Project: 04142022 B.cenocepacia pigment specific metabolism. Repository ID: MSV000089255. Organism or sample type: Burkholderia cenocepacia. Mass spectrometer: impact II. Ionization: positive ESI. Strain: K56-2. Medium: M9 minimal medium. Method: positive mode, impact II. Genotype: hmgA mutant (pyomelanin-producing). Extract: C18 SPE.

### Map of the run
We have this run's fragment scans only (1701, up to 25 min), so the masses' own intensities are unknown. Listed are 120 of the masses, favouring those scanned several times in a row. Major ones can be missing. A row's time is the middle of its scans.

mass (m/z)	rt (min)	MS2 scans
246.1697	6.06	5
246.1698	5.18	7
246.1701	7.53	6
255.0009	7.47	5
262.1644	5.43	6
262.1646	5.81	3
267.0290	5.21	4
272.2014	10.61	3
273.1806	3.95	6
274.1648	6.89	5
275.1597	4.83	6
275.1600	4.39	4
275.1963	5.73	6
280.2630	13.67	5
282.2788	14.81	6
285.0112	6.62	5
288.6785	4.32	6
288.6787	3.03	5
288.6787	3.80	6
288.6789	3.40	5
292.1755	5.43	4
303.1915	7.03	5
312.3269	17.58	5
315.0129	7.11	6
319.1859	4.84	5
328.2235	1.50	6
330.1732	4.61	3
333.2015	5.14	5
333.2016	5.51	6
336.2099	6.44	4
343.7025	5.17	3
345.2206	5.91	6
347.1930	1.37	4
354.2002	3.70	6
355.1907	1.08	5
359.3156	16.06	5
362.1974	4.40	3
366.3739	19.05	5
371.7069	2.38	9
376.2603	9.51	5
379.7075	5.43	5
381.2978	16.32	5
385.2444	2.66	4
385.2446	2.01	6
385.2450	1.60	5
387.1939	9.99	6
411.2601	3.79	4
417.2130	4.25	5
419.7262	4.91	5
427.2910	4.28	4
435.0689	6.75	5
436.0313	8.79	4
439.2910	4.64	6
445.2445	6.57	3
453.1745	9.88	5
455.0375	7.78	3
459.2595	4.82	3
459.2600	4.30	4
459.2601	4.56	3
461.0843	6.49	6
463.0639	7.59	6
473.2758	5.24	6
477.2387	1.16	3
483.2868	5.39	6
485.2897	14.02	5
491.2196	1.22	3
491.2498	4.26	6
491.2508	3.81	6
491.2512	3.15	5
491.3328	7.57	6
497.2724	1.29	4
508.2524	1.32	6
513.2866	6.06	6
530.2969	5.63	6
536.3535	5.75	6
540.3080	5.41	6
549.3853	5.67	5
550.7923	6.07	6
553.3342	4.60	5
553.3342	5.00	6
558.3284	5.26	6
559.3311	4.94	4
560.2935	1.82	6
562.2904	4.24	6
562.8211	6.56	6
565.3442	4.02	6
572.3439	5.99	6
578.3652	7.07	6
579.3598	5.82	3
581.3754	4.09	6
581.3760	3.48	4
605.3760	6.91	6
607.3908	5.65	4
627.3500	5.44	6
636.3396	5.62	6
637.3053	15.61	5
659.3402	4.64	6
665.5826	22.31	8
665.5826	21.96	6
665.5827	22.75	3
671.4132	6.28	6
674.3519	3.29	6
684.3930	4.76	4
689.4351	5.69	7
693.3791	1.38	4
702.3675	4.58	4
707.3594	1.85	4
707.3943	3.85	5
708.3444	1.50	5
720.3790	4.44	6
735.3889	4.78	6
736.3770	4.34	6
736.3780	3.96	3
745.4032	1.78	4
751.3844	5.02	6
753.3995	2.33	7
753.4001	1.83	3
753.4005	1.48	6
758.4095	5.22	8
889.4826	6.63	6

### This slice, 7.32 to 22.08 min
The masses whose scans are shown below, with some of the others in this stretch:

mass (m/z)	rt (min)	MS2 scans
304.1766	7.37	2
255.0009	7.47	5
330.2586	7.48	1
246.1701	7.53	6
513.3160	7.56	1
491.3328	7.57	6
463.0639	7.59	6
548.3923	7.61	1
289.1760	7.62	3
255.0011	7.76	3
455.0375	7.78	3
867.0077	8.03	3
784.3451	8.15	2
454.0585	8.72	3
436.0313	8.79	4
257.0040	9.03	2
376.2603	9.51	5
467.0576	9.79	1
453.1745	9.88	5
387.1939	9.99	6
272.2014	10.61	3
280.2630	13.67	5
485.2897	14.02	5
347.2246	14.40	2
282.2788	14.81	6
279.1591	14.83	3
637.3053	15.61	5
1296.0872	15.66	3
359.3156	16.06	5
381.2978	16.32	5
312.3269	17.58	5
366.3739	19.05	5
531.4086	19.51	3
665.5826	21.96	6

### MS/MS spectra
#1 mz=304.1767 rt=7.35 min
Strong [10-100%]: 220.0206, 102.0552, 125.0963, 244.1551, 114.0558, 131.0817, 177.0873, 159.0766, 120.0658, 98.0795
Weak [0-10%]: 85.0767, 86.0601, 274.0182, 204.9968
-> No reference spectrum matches. Formula: undetermined. Precursor loses C2H4O2 to 244.1551. Small ions: 120.0658 C4H10NO3+, 114.0558 C5H8NO2+, 102.0552 C4H8NO2+, 86.0601 C4H8NO+, 85.0767 C4H9N2+.

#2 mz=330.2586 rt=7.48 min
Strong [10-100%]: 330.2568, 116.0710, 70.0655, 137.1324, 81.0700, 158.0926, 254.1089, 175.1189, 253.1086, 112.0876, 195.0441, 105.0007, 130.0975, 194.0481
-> C16H33N4O3+; most likely C16H32N4O3 as [M+H]+. No structure assigned. What was isolated is the M+1 isotope of that ion. Confidence 0.77.

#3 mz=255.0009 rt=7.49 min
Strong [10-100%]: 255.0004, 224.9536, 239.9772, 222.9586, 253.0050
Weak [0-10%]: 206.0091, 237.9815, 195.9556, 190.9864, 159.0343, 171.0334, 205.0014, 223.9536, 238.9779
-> Reads as inorganic or metal-containing ion. Confidence 0.80.

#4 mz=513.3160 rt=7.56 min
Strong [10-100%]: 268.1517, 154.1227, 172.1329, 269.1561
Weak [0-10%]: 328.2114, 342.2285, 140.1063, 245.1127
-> Tentative composition C24H46N2NaO8+. Another ion of the same compound would help confirm this. Confidence 0.83.
Fragment ions: 342.2285: C18H32NO5+; 268.1517: C12H23NNaO4+; 172.1329: C9H18NO2+; 154.1227: C9H16NO+; 140.1063: C8H14NO+

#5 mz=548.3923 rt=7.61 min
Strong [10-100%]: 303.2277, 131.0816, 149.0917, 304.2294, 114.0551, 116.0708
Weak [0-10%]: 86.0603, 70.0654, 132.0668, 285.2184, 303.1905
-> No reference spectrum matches. Formula: undetermined. Small ions: 149.0917 C5H13N2O3+, 116.0708 C5H10NO2+, 114.0551 C5H8NO2+, 86.0603 C4H8NO+, 70.0654 C4H8N+.

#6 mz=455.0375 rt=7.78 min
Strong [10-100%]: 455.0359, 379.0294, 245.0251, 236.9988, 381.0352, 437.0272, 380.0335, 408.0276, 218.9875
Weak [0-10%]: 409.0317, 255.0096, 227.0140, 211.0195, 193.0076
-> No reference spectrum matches. Tentative formulas, best first: C17H15N2O11S+, score 0.13. Precursor loses H2O to 437.0272, CH2O2 to 409.0317, C2H2O3 to 381.0352.

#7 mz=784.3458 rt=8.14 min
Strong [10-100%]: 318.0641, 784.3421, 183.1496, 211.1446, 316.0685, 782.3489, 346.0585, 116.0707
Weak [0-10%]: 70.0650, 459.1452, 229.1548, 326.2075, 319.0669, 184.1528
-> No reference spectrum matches. Formula: undetermined. Small ions: 116.0707 C5H10NO2+, 70.0650 C4H8N+.

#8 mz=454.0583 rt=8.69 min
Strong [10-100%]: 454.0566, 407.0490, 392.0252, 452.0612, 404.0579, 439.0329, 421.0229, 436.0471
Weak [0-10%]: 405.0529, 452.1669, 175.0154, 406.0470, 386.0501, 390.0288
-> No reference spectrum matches. Tentative formulas, best first: C16H17NNaO13+, score 0.68; C11H21NO16P+, score 0.12. Top candidate: [M+Na]+ of C16H17NO13. Precursor loses H2O to 436.0471.

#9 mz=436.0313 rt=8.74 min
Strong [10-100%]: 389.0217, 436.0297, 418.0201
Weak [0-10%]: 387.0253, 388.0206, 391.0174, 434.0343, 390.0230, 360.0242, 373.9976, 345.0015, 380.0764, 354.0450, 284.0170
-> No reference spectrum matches. Formula: undetermined. Precursor loses H2O to 418.0201.

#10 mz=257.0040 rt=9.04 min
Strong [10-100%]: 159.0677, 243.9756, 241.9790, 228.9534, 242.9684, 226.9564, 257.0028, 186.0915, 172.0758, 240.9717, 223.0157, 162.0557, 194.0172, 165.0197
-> Probably not a sample metabolite as such: calcium adduct ion, CaC5H10N2O6Na+. Confidence 0.63.

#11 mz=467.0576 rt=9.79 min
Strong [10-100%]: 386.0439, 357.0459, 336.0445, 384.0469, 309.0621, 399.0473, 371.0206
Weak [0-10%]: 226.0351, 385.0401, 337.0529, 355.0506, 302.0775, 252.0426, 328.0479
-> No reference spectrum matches. Tentative formulas, best first: C19H19N2O8S2+, score 0.14.

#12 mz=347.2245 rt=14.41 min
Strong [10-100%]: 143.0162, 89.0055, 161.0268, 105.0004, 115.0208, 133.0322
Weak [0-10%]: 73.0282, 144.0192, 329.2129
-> [M+H]+ of C18H34O4S; a weak lead is 3-(3-dodecoxy-3-oxopropyl)sulfanylpropanoic acid, CCCCCCCCCCCCOC(=O)CCSCCC(=O)O or something close to it. Confidence 0.60.
Fragment ions: 329.2129: C18H33O3S+; 161.0268: C6H9O3S+; 143.0162: C6H7O2S+; 133.0322: C5H9O2S+; 115.0208: C5H7OS+; 105.0004: C3H5O2S+; 89.0055: C3H5OS+; 73.0282: C3H5O2+

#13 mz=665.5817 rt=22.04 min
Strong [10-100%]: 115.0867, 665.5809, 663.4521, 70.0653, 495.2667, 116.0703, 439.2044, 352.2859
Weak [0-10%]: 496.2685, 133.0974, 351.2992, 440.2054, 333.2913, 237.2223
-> C40H77N2O5+; most likely C40H76N2O5 as [M+H]+. No structure assigned. Confidence 0.96. Class: Carboxylic acids and derivatives.
Fragment ions: 665.5809: C40H77N2O5+ (precursor); 352.2859: C21H38NO3+; 351.2992: C21H39N2O2+; 333.2913: C21H37N2O+; 237.2223: C16H29O+; 133.0974: C5H13N2O2+; 116.0703: C5H10NO2+; 115.0867: C5H11N2O+; 70.0653: C4H8N+
Possible structures for C40H76N2O5 [M+H]+ (probability): CCCCCCCCCC=CCCCCCCCC(=O)OC(CCCCCCCC)CCCCCCC(=O)NC(CCCN)C(=O)O (25%); CCCCCCC=CCCCCCCCC(=O)OC(CCCCCCCCCC)CCCCCCCC(=O)NC(CCCN)C(=O)O (5%); CCCCCCCCCC=CCCCCCCCC(=O)OC(CCCCCCC)CCCCCCCC(=O)NC(CCCN)C(=O)O (in silico) (5%); CCCCCCCCCCCCCC(CC(=O)NC(CCCN)C(=O)O)OC(=O)CCCCCCCCCC1CC1CCCCCC (5%); not listed (60%)

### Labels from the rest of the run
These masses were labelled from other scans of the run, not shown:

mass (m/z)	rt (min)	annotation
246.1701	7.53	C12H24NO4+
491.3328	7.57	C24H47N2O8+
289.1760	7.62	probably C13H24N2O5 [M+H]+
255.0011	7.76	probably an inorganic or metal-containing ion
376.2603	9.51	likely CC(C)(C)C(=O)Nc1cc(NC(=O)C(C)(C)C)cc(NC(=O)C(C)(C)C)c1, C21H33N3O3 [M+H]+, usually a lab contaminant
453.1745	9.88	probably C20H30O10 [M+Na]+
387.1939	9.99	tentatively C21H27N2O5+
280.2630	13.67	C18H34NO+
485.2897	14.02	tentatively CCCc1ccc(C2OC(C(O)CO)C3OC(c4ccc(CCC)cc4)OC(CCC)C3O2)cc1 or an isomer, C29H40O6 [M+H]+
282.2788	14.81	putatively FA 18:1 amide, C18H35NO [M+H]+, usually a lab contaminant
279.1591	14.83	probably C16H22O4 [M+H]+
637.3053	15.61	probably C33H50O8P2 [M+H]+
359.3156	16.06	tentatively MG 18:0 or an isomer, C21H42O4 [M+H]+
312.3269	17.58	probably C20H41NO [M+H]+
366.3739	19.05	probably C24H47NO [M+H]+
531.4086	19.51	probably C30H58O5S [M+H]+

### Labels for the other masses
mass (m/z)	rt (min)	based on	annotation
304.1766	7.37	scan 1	unlabelled
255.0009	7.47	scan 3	probably an inorganic or metal-containing ion
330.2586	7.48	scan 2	perhaps an isotope peak of C16H33N4O3+
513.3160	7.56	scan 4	tentatively C24H46N2NaO8+
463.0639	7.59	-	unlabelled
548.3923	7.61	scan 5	unlabelled
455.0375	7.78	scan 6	unlabelled
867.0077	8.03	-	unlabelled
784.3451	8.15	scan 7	unlabelled
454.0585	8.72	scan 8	unlabelled
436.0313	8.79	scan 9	unlabelled
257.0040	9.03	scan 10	probably a calcium adduct ion
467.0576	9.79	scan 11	unlabelled
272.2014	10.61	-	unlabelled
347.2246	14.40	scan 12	tentatively 3-(3-dodecoxy-3-oxopropyl)sulfanylpropanoic acid or an isomer, C18H34O4S [M+H]+, usually a lab contaminant
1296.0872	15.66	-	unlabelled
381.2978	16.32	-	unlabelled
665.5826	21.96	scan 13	probably C40H76N2O5 [M+H]+